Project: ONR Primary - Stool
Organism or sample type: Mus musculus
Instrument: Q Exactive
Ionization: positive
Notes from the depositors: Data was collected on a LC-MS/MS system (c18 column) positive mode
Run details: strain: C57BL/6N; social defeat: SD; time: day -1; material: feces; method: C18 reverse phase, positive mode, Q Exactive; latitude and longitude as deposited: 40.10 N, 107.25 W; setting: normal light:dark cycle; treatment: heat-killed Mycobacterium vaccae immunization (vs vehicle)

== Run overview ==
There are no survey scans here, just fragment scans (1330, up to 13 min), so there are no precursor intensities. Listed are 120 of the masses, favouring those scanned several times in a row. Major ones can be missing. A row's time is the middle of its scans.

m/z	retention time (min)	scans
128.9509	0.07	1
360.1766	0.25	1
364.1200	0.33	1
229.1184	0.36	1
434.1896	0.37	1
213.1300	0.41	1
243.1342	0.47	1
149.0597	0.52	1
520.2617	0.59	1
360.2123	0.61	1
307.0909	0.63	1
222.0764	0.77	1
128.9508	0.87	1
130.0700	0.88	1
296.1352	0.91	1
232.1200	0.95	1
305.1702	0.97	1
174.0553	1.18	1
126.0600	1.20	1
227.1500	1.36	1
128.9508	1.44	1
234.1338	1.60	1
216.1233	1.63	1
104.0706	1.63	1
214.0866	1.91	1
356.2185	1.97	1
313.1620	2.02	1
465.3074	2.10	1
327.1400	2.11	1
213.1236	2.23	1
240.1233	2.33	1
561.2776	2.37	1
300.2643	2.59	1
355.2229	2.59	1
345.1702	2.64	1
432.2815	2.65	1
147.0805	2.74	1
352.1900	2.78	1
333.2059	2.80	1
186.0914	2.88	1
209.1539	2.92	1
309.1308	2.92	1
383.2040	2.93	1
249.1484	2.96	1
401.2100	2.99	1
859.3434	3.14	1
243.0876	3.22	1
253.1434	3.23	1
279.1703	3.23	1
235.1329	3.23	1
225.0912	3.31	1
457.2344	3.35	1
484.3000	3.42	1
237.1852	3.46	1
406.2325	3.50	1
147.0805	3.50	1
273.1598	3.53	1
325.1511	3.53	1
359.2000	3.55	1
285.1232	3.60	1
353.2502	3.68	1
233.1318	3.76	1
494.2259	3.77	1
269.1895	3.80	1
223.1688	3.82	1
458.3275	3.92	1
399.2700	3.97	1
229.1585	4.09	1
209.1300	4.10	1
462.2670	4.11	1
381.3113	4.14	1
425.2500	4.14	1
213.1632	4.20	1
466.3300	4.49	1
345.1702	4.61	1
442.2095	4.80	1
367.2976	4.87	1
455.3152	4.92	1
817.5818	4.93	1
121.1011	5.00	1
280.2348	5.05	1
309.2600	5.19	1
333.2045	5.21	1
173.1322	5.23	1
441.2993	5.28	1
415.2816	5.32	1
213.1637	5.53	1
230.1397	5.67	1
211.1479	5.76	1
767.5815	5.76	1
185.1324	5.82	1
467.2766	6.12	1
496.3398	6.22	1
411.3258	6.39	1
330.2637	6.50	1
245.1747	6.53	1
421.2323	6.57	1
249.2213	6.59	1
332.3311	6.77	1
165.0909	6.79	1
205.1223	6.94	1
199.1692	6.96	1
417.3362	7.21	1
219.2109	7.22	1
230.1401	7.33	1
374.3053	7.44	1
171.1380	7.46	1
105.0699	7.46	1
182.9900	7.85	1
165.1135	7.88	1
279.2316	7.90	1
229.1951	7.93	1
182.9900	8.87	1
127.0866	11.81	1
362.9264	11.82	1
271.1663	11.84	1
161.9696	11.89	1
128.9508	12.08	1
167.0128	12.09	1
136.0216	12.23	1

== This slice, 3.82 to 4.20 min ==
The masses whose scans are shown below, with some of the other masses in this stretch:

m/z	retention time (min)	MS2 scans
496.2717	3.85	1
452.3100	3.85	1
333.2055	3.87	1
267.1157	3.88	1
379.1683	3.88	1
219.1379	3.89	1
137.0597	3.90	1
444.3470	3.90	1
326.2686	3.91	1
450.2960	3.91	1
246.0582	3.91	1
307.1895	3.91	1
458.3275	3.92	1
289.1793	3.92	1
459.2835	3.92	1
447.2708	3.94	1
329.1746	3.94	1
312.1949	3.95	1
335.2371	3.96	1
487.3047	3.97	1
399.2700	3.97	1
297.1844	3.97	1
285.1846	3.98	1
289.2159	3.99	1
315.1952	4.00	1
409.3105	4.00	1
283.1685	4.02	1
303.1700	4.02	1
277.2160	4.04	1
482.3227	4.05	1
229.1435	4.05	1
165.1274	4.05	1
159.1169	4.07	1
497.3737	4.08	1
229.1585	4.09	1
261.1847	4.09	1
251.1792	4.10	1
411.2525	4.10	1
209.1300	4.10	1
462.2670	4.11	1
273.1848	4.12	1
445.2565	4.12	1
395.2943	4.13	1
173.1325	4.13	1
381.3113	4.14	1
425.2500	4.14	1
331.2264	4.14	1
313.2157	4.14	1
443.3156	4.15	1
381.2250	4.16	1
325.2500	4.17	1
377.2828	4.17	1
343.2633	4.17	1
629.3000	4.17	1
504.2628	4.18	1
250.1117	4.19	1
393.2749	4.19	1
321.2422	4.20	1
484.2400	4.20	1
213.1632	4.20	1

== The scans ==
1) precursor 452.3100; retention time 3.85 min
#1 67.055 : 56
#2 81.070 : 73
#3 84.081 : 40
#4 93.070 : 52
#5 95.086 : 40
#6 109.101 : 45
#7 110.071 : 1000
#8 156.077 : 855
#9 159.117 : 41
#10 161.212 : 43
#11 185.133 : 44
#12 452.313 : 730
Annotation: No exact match. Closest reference: His-CA, CC(CCC(=O)NC(Cc1c[nH]cn1)C(=O)O)C1CCC2C3C(O)CC4CC(O)CCC4(C)C3CC(O)C12C ([M+H-H2O]+ 528.3432), shifted by -76.0313 (-C6H4). Ion formula C24H42N3O5+. The link is tentative.
Fragment ions:
  m/z 67.055 C5H7+
  m/z 81.070 C6H9+
  m/z 93.070 C7H9+
  m/z 95.086 C7H11+
  m/z 109.101 C8H13+
  m/z 110.071 C5H8N3+
  m/z 156.077 C6H10N3O2+
  m/z 159.117 C12H15+
  m/z 185.133 C14H17+
  m/z 452.313 precursor

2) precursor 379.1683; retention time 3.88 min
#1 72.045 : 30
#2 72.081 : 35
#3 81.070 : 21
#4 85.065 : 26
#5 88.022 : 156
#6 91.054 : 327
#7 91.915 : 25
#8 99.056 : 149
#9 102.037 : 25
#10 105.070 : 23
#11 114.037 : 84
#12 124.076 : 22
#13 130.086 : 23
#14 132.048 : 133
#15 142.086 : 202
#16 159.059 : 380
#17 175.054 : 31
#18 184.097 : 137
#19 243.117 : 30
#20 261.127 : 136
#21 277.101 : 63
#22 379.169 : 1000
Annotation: Ion formula C19H27N2O4S+; adduct and structure open.
Fragment ions:
  m/z 72.045 C3H6NO+
  m/z 72.081 C4H10N+
  m/z 81.070 C6H9+
  m/z 85.065 C5H9O+
  m/z 88.022 C3H6NS+
  m/z 91.054 C7H7+
  m/z 99.056 C4H7N2O+
  m/z 102.037 C4H8NS+
  m/z 105.070 C8H9+
  m/z 114.037 C5H8NS+
  m/z 124.076 C7H10NO+
  m/z 130.086 C6H12NO2+
  m/z 132.048 C5H10NOS+
  m/z 142.086 C7H12NO2+
  m/z 159.059 C6H11N2OS+
  m/z 184.097 C9H14NO3+
  m/z 243.117 C11H19N2O2S+
  m/z 261.127 C11H21N2O3S+
  m/z 277.101 C14H17N2O2S+
  m/z 379.169 precursor
Structure candidates for C19H28N2O5S [M+H-H2O]+, most likely first:
  CC(C)(CO)C(O)C(=O)NCCC(=O)NCCSC(=O)Cc1ccccc1 (in silico) (0.13)
  something else (0.87)

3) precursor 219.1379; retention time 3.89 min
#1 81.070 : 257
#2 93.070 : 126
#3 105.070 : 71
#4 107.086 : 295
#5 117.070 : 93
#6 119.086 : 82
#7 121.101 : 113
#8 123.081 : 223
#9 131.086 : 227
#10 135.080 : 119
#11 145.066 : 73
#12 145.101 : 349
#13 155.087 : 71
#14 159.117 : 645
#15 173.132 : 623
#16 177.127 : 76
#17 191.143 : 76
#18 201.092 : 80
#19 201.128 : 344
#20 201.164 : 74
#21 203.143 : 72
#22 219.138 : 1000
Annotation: Ion formula C14H19O2+; adduct and structure open.
Fragment ions:
  m/z 81.070 C6H9+
  m/z 93.070 C7H9+
  m/z 105.070 C8H9+
  m/z 107.086 C8H11+
  m/z 117.070 C9H9+
  m/z 119.086 C9H11+
  m/z 121.101 C9H13+
  m/z 123.081 C8H11O+
  m/z 131.086 C10H11+
  m/z 135.080 C9H11O+
  m/z 145.066 C10H9O+
  m/z 145.101 C11H13+
  m/z 159.117 C12H15+
  m/z 173.132 C13H17+
  m/z 177.127 C12H17O+
  m/z 191.143 C13H19O+
  m/z 201.128 C14H17O+
  m/z 219.138 precursor

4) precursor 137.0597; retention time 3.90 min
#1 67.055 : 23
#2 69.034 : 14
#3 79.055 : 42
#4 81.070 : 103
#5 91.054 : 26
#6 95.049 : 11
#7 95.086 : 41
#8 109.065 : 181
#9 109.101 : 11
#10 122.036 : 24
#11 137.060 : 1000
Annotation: Ion formula C8H9O2+; adduct and structure open.
Fragment ions:
  m/z 67.055 C5H7+
  m/z 69.034 C4H5O+
  m/z 79.055 C6H7+
  m/z 81.070 C6H9+
  m/z 91.054 C7H7+
  m/z 95.049 C6H7O+
  m/z 109.065 C7H9O+
  m/z 122.036 C7H6O2+•
  m/z 137.060 precursor

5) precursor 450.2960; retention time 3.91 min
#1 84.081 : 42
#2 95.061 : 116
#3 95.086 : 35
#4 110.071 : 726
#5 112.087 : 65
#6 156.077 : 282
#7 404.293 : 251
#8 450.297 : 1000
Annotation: Ion C24H40N3O5+, likely [M+H]+ of C24H39N3O5; structure open. Likely class: Carboxylic acids and derivatives.
Fragment ions:
  m/z 84.081 C5H10N+
  m/z 95.061 C5H7N2+
  m/z 95.086 C7H11+
  m/z 110.071 C5H8N3+
  m/z 112.087 C5H10N3+
  m/z 156.077 C6H10N3O2+
  m/z 404.293 C23H38N3O3+
  m/z 450.297 precursor

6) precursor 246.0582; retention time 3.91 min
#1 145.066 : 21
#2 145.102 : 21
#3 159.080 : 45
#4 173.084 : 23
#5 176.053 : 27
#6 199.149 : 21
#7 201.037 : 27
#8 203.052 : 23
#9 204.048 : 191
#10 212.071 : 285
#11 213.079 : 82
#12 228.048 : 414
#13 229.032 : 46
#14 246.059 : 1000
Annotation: Ion C13H12NO2S+, likely [M+H]+ of C13H11NO2S; structure open.
Fragment ions:
  m/z 145.066 C10H9O+
  m/z 159.080 C11H11O+
  m/z 176.053 C10H10NS+
  m/z 201.037 C12H9OS+
  m/z 203.052 C12H11OS+
  m/z 204.048 C11H10NOS+
  m/z 212.071 C13H10NO2+
  m/z 213.079 C13H11NO2+•
  m/z 228.048 C13H10NOS+
  m/z 229.032 C13H9O2S+
  m/z 246.059 precursor

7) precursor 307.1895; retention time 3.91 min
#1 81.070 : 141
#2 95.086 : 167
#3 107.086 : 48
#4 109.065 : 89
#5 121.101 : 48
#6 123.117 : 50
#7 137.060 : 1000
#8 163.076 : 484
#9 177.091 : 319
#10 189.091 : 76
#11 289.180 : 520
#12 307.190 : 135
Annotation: Ion formula C18H27O4+; adduct and structure open.
Fragment ions:
  m/z 81.070 C6H9+
  m/z 95.086 C7H11+
  m/z 107.086 C8H11+
  m/z 109.065 C7H9O+
  m/z 121.101 C9H13+
  m/z 123.117 C9H15+
  m/z 137.060 C8H9O2+
  m/z 163.076 C10H11O2+
  m/z 177.091 C11H13O2+
  m/z 189.091 C12H13O2+
  m/z 289.180 C18H25O3+
  m/z 307.190 precursor

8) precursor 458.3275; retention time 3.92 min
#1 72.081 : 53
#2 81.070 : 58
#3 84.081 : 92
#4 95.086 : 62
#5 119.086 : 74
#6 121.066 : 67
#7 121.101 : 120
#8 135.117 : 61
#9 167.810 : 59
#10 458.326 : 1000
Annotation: Ion formula probably C28H44NO4+.
Fragment ions:
  m/z 72.081 C4H10N+
  m/z 81.070 C6H9+
  m/z 84.081 C5H10N+
  m/z 95.086 C7H11+
  m/z 119.086 C9H11+
  m/z 121.066 C8H9O+
  m/z 121.101 C9H13+
  m/z 135.117 C10H15+
  m/z 458.326 precursor

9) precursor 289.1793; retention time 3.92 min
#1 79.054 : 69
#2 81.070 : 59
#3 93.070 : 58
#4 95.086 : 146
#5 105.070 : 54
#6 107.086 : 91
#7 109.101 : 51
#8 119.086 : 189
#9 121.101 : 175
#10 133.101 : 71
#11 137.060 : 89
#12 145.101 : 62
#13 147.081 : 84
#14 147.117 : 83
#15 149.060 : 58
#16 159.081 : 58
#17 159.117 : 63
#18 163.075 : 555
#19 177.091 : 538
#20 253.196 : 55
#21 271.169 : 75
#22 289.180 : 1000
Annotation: Ion formula C18H25O3+; adduct and structure open.
Fragment ions:
  m/z 79.054 C6H7+
  m/z 81.070 C6H9+
  m/z 93.070 C7H9+
  m/z 95.086 C7H11+
  m/z 105.070 C8H9+
  m/z 107.086 C8H11+
  m/z 109.101 C8H13+
  m/z 119.086 C9H11+
  m/z 121.101 C9H13+
  m/z 133.101 C10H13+
  m/z 137.060 C8H9O2+
  m/z 145.101 C11H13+
  m/z 147.081 C10H11O+
  m/z 147.117 C11H15+
  m/z 149.060 C9H9O2+
  m/z 159.081 C11H11O+
  m/z 159.117 C12H15+
  m/z 163.075 C10H11O2+
  m/z 177.091 C11H13O2+
  m/z 271.169 C18H23O2+
  m/z 289.180 precursor

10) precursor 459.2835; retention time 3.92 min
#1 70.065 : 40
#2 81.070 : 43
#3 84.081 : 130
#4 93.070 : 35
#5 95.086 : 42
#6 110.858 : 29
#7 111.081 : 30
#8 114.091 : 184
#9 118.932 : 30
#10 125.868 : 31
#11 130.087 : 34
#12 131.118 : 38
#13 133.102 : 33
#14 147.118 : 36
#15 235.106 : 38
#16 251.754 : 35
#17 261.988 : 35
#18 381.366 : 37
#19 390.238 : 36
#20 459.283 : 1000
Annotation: Small ions: 147.118 C11H15+, 133.102 C10H13+, 130.087 C6H12NO2+, 114.091 C6H12NO+, 111.081 C7H11O+, 95.086 C7H11+, 93.070 C7H9+, 84.081 C5H10N+, 81.070 C6H9+, 70.065 C4H8N+. No confident formula. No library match.

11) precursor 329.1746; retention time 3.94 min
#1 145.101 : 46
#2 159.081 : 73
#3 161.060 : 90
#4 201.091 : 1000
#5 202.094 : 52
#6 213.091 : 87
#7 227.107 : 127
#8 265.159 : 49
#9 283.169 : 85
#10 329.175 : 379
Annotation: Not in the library, but it fragments like 1,4a-dimethyl-9-oxo-7-propan-2-yl-3,4,10,10a-tetrahydro-2H-phenanthrene-1-carboxylic acid (CC(C)c1ccc2c(c1)C(=O)CC1C(C)(C(=O)O)CCCC21C) offset by +13.9793 = +O -H2. Formula C20H24O4, [M+H]+. Likely change: CH2 oxidized to a carbonyl. The formula is firmer than the structure.
Fragment ions:
  m/z 161.060 C10H9O2+
  m/z 201.091 C13H13O2+
  m/z 213.091 C14H13O2+
  m/z 227.107 C15H15O2+
  m/z 265.159 C19H21O+
  m/z 283.169 C19H23O2+
  m/z 329.175 precursor

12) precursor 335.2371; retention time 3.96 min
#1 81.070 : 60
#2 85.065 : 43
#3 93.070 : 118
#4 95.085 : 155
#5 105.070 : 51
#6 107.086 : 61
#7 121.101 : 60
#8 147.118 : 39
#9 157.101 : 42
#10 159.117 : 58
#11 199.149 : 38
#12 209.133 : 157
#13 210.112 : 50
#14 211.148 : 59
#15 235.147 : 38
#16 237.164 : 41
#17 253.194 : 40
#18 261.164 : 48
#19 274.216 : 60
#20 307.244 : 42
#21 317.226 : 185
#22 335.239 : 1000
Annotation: Ion formula probably C24H31O+.
Fragment ions:
  m/z 81.070 C6H9+
  m/z 85.065 C5H9O+
  m/z 93.070 C7H9+
  m/z 95.085 C7H11+
  m/z 105.070 C8H9+
  m/z 107.086 C8H11+
  m/z 121.101 C9H13+
  m/z 147.118 C11H15+
  m/z 157.101 C12H13+
  m/z 159.117 C12H15+
  m/z 199.149 C15H19+
  m/z 209.133 C16H17+
  m/z 211.148 C16H19+
  m/z 237.164 C18H21+
  m/z 253.194 C19H25+
  m/z 261.164 C20H21+
  m/z 317.226 C24H29+
  m/z 335.239 precursor

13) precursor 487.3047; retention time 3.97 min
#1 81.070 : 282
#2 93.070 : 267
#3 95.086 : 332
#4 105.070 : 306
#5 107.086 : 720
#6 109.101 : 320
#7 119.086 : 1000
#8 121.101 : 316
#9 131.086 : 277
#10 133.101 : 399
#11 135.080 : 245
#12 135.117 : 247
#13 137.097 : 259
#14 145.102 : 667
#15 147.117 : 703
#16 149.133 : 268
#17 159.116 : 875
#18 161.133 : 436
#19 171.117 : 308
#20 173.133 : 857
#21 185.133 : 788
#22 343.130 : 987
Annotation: Small ions: 173.133 C13H17+, 171.117 C13H15+, 161.133 C12H17+, 159.116 C12H15+, 149.133 C11H17+, 147.117 C11H15+, 145.102 C11H13+, 137.097 C9H13O+, 135.117 C10H15+, 133.101 C10H13+, 131.086 C10H11+, 121.101 C9H13+, 119.086 C9H11+, 109.101 C8H13+, 107.086 C8H11+, 105.070 C8H9+, 95.086 C7H11+, 93.070 C7H9+, 81.070 C6H9+. No confident formula. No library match.

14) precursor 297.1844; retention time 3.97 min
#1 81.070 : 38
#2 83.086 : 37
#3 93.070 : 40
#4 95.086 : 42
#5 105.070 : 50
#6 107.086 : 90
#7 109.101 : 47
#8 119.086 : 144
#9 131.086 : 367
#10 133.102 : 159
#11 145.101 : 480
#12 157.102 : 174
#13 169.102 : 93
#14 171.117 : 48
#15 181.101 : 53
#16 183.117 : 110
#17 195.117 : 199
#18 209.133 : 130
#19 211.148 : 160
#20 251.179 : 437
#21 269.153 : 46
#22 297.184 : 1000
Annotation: Ion formula C20H25O2+; adduct and structure open.
Fragment ions:
  m/z 81.070 C6H9+
  m/z 83.086 C6H11+
  m/z 93.070 C7H9+
  m/z 95.086 C7H11+
  m/z 105.070 C8H9+
  m/z 107.086 C8H11+
  m/z 109.101 C8H13+
  m/z 119.086 C9H11+
  m/z 131.086 C10H11+
  m/z 133.102 C10H13+
  m/z 145.101 C11H13+
  m/z 157.102 C12H13+
  m/z 169.102 C13H13+
  m/z 171.117 C13H15+
  m/z 181.101 C14H13+
  m/z 183.117 C14H15+
  m/z 195.117 C15H15+
  m/z 209.133 C16H17+
  m/z 211.148 C16H19+
  m/z 251.179 C19H23+
  m/z 269.153 C18H21O2+
  m/z 297.184 precursor

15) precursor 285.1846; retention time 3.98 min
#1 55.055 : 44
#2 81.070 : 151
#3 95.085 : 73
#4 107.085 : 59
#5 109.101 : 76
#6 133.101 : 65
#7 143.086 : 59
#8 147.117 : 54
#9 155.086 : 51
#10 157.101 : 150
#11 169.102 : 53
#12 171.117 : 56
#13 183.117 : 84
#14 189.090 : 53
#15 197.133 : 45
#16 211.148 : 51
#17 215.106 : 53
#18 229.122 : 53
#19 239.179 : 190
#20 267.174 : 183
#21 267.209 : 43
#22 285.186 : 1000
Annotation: Ion formula C19H25O2+; adduct and structure open.
Fragment ions:
  m/z 55.055 C4H7+
  m/z 81.070 C6H9+
  m/z 95.085 C7H11+
  m/z 107.085 C8H11+
  m/z 109.101 C8H13+
  m/z 133.101 C10H13+
  m/z 143.086 C11H11+
  m/z 147.117 C11H15+
  m/z 155.086 C12H11+
  m/z 157.101 C12H13+
  m/z 169.102 C13H13+
  m/z 171.117 C13H15+
  m/z 183.117 C14H15+
  m/z 197.133 C15H17+
  m/z 211.148 C16H19+
  m/z 215.106 C14H15O2+
  m/z 229.122 C15H17O2+
  m/z 239.179 C18H23+
  m/z 267.174 C19H23O+
  m/z 285.186 precursor

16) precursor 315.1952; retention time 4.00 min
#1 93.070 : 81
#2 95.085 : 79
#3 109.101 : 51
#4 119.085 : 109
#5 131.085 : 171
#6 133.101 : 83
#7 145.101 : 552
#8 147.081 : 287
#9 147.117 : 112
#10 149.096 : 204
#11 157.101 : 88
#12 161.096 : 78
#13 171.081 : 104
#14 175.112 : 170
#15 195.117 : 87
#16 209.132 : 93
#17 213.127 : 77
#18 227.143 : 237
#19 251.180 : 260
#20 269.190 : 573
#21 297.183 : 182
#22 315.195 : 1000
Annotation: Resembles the [M+H-H2O]+ spectrum of 7-hydroxy-1,4a-dimethyl-9-oxo-7-propan-2-yl-2,3,4,4b,5,6,10,10a-octahydrophenanthrene-1-carboxylic acid (CC(C)C1(O)C=C2C(=O)CC3C(C)(C(=O)O)CCCC3(C)C2CC1, m/z 317.2111); the precursor differs by -H2. Ion formula C20H27O3+. The scaffold is a hypothesis.
Fragment ions:
  m/z 93.070 C7H9+
  m/z 95.085 C7H11+
  m/z 109.101 C8H13+
  m/z 119.085 C9H11+
  m/z 131.085 C10H11+
  m/z 133.101 C10H13+
  m/z 145.101 C11H13+
  m/z 147.081 C10H11O+
  m/z 147.117 C11H15+
  m/z 149.096 C10H13O+
  m/z 157.101 C12H13+
  m/z 161.096 C11H13O+
  m/z 175.112 C12H15O+
  m/z 195.117 C15H15+
  m/z 209.132 C16H17+
  m/z 213.127 C15H17O+
  m/z 227.143 C16H19O+
  m/z 251.180 C19H23+
  m/z 269.190 C19H25O+
  m/z 315.195 precursor

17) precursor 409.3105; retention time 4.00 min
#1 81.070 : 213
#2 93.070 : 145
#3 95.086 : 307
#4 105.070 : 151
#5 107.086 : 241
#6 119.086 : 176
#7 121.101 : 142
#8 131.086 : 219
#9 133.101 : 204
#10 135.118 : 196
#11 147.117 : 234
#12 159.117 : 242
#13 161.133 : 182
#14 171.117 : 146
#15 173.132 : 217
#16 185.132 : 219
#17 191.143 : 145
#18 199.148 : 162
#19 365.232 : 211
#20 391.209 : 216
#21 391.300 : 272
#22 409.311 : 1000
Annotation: Ion formula C28H41O2+; adduct and structure open.
Fragment ions:
  m/z 81.070 C6H9+
  m/z 93.070 C7H9+
  m/z 95.086 C7H11+
  m/z 105.070 C8H9+
  m/z 107.086 C8H11+
  m/z 119.086 C9H11+
  m/z 121.101 C9H13+
  m/z 131.086 C10H11+
  m/z 133.101 C10H13+
  m/z 135.118 C10H15+
  m/z 147.117 C11H15+
  m/z 159.117 C12H15+
  m/z 161.133 C12H17+
  m/z 171.117 C13H15+
  m/z 173.132 C13H17+
  m/z 185.132 C14H17+
  m/z 191.143 C13H19O+
  m/z 199.148 C15H19+
  m/z 391.300 C28H39O+
  m/z 409.311 precursor
Structure candidates for C28H42O3 [M+H-H2O]+, most likely first:
  CC(=O)CCCC#CC1(O)CCC2(C)C(CCC3C2CCC2(C)C(C(C)=O)CCC32)C1 (0.07)
  C=C1C(=CC=C2CCCC3(C)C2CCC3C(C)CC#CC(C)(C)O)CC(O)CC1CO (0.04)
  something else (0.89)

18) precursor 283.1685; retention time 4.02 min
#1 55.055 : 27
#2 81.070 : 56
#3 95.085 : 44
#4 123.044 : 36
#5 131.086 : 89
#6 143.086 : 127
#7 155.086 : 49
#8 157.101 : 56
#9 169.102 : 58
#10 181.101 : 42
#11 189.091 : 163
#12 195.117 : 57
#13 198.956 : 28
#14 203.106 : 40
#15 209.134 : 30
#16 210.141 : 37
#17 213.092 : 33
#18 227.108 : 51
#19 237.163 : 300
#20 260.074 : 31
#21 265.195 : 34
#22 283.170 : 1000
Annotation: Ion formula C19H23O2+; adduct and structure open.
Fragment ions:
  m/z 55.055 C4H7+
  m/z 81.070 C6H9+
  m/z 95.085 C7H11+
  m/z 123.044 C7H7O2+
  m/z 131.086 C10H11+
  m/z 143.086 C11H11+
  m/z 155.086 C12H11+
  m/z 157.101 C12H13+
  m/z 169.102 C13H13+
  m/z 181.101 C14H13+
  m/z 189.091 C12H13O2+
  m/z 195.117 C15H15+
  m/z 203.106 C13H15O2+
  m/z 209.134 C16H17+
  m/z 210.141 C16H18+•
  m/z 237.163 C18H21+
  m/z 283.170 precursor

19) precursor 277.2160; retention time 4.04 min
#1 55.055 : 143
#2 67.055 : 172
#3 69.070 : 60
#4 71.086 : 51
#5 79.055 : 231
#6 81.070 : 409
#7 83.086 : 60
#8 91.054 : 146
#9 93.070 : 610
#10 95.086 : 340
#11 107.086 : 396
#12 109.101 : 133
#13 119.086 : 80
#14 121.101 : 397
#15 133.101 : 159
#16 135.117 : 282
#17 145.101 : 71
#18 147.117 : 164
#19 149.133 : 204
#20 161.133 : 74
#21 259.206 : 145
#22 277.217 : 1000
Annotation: [M+H-H2O]+ of FA 18:3;O, C18H30O3; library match, given at the level the spectrum supports. Belongs to fatty acid.
Fragment ions:
  m/z 55.055 C4H7+
  m/z 67.055 C5H7+
  m/z 69.070 C5H9+
  m/z 79.055 C6H7+
  m/z 81.070 C6H9+
  m/z 83.086 C6H11+
  m/z 91.054 C7H7+
  m/z 93.070 C7H9+
  m/z 95.086 C7H11+
  m/z 107.086 C8H11+
  m/z 109.101 C8H13+
  m/z 119.086 C9H11+
  m/z 121.101 C9H13+
  m/z 133.101 C10H13+
  m/z 135.117 C10H15+
  m/z 145.101 C11H13+
  m/z 147.117 C11H15+
  m/z 149.133 C11H17+
  m/z 161.133 C12H17+
  m/z 259.206 C18H27O+
  m/z 277.217 precursor

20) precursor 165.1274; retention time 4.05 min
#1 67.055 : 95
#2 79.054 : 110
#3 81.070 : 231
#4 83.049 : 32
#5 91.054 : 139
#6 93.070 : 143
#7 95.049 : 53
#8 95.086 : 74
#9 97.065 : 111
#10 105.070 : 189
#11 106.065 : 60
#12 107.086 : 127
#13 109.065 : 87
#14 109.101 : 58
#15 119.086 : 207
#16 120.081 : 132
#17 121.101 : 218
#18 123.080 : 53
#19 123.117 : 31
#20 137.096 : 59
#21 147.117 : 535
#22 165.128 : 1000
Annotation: Level 4: C11H17O+.
Fragment ions:
  m/z 67.055 C5H7+
  m/z 79.054 C6H7+
  m/z 81.070 C6H9+
  m/z 83.049 C5H7O+
  m/z 91.054 C7H7+
  m/z 93.070 C7H9+
  m/z 95.049 C6H7O+
  m/z 95.086 C7H11+
  m/z 97.065 C6H9O+
  m/z 105.070 C8H9+
  m/z 107.086 C8H11+
  m/z 109.065 C7H9O+
  m/z 109.101 C8H13+
  m/z 119.086 C9H11+
  m/z 121.101 C9H13+
  m/z 123.080 C8H11O+
  m/z 123.117 C9H15+
  m/z 137.096 C9H13O+
  m/z 147.117 C11H15+
  m/z 165.128 precursor

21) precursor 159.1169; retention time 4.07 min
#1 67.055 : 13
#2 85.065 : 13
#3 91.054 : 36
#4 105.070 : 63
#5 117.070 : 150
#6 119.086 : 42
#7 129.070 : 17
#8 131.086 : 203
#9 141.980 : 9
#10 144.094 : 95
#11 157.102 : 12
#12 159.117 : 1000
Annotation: Ion formula C12H15+; adduct and structure open.
Fragment ions:
  m/z 67.055 C5H7+
  m/z 91.054 C7H7+
  m/z 105.070 C8H9+
  m/z 117.070 C9H9+
  m/z 119.086 C9H11+
  m/z 129.070 C10H9+
  m/z 131.086 C10H11+
  m/z 144.094 C11H12+•
  m/z 159.117 precursor

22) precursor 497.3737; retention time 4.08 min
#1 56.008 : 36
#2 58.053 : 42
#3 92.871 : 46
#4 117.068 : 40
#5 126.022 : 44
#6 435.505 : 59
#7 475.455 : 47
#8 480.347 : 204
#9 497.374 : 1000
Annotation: Ion formula probably C31H49N2O3+.
Fragment ions:
  m/z 480.347 C31H46NO3+
  m/z 497.374 precursor
Structure candidates for C31H45NO3 [M+NH4]+, most likely first:
  CC1(C)CCC2(C(=O)O)CCC3(C)C(=CCC4C5(C)Cc6cnoc6C(C)(C)C5CCC43C)C2C1 (0.11)
  C=C(C)C1CCC2(C(=O)O)CCC3(C)C(CCC4C5(C)Cc6cnoc6C(C)(C)C5CCC43C)C12 (0.04)
  something else (0.85)

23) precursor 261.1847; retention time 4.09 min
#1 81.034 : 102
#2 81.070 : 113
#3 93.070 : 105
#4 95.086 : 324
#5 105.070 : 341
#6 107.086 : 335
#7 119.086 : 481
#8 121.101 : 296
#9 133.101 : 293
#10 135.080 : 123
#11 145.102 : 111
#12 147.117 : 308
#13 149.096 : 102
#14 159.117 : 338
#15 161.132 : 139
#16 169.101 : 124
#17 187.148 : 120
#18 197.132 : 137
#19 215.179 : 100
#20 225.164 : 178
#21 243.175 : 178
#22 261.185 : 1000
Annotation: Ion formula C17H25O2+; adduct and structure open.
Fragment ions:
  m/z 81.034 C5H5O+
  m/z 81.070 C6H9+
  m/z 93.070 C7H9+
  m/z 95.086 C7H11+
  m/z 105.070 C8H9+
  m/z 107.086 C8H11+
  m/z 119.086 C9H11+
  m/z 121.101 C9H13+
  m/z 133.101 C10H13+
  m/z 135.080 C9H11O+
  m/z 145.102 C11H13+
  m/z 147.117 C11H15+
  m/z 149.096 C10H13O+
  m/z 159.117 C12H15+
  m/z 161.132 C12H17+
  m/z 187.148 C14H19+
  m/z 197.132 C15H17+
  m/z 215.179 C16H23+
  m/z 225.164 C17H21+
  m/z 243.175 C17H23O+
  m/z 261.185 precursor

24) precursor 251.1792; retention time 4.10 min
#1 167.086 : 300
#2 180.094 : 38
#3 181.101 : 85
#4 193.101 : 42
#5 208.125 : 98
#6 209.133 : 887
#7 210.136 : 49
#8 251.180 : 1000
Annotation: Ion formula C19H23+; adduct and structure open.
Fragment ions:
  m/z 167.086 C13H11+
  m/z 181.101 C14H13+
  m/z 193.101 C15H13+
  m/z 208.125 C16H16+•
  m/z 209.133 C16H17+
  m/z 251.180 precursor

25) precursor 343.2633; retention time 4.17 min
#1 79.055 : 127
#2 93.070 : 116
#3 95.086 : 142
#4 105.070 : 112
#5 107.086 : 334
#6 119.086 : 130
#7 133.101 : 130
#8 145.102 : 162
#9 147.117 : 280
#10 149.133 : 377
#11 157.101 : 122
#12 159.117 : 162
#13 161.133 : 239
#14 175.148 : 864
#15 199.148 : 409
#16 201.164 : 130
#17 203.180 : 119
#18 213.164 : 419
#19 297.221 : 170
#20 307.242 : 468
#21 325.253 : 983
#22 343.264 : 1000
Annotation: Ion formula C23H35O2+; adduct and structure open.
Fragment ions:
  m/z 79.055 C6H7+
  m/z 93.070 C7H9+
  m/z 95.086 C7H11+
  m/z 105.070 C8H9+
  m/z 107.086 C8H11+
  m/z 119.086 C9H11+
  m/z 133.101 C10H13+
  m/z 145.102 C11H13+
  m/z 147.117 C11H15+
  m/z 149.133 C11H17+
  m/z 157.101 C12H13+
  m/z 159.117 C12H15+
  m/z 161.133 C12H17+
  m/z 175.148 C13H19+
  m/z 199.148 C15H19+
  m/z 201.164 C15H21+
  m/z 203.180 C15H23+
  m/z 213.164 C16H21+
  m/z 297.221 C21H29O+
  m/z 307.242 C23H31+
  m/z 325.253 C23H33O+
  m/z 343.264 precursor
Structure candidates for C23H34O2 [M+H]+, most likely first:
  CC12CCC(O)CC1CCC1C2CCC23CC4CC4C(=O)C2CCC13 (0.23)
  CC12CCC(O)CC1=CCC1C2CCC2(C)C1CC1CCCC(=O)C12 (0.07)
  C#CC1(O)CCC2(C)C(CCC3C2CCC2(C)C(C(C)=O)CCC32)C1 (0.04)
  something else (0.66)

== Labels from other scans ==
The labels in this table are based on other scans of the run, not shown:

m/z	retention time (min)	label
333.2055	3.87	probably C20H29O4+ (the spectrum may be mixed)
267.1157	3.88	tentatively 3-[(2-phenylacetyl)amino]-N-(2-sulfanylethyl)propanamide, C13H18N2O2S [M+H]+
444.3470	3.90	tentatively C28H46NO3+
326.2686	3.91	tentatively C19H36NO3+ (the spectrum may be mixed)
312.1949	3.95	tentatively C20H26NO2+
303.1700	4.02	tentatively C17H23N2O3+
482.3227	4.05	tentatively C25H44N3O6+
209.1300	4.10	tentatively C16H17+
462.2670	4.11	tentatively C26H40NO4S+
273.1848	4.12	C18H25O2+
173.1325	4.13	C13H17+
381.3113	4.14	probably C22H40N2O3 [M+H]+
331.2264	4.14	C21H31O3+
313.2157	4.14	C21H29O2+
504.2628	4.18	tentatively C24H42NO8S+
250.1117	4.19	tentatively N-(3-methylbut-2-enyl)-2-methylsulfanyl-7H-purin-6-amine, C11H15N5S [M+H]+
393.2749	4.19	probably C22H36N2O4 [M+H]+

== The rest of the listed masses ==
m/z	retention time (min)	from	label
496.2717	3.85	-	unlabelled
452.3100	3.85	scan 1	C24H42N3O5+
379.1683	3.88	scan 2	C19H27N2O4S+
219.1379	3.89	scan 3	C14H19O2+
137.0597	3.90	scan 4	C8H9O2+
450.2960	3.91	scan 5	probably C24H39N3O5 [M+H]+
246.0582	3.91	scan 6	probably C13H11NO2S [M+H]+
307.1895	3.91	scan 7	C18H27O4+
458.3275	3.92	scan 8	tentatively C28H44NO4+
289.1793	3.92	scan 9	C18H25O3+
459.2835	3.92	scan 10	unlabelled
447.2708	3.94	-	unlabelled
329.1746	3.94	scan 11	probably C20H24O4 [M+H]+
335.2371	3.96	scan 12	tentatively C24H31O+
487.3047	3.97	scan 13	unlabelled
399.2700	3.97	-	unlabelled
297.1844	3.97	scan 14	C20H25O2+
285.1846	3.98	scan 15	C19H25O2+
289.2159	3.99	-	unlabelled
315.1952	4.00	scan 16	C20H27O3+
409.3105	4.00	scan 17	C28H41O2+
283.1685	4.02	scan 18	C19H23O2+
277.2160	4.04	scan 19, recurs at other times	putatively FA 18:3;O, C18H30O3 [M+H-H2O]+ (perhaps background, or a peak's tail)
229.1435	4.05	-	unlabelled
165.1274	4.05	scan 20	C11H17O+
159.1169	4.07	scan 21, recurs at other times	C12H15+ (perhaps background, or a peak's tail)
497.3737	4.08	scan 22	tentatively C31H49N2O3+
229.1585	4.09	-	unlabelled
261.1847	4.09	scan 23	C17H25O2+
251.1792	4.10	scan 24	C19H23+
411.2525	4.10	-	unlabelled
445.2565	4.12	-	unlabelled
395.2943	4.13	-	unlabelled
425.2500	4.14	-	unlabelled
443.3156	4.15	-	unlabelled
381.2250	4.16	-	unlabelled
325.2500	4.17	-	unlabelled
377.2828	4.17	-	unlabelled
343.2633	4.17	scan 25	C23H35O2+
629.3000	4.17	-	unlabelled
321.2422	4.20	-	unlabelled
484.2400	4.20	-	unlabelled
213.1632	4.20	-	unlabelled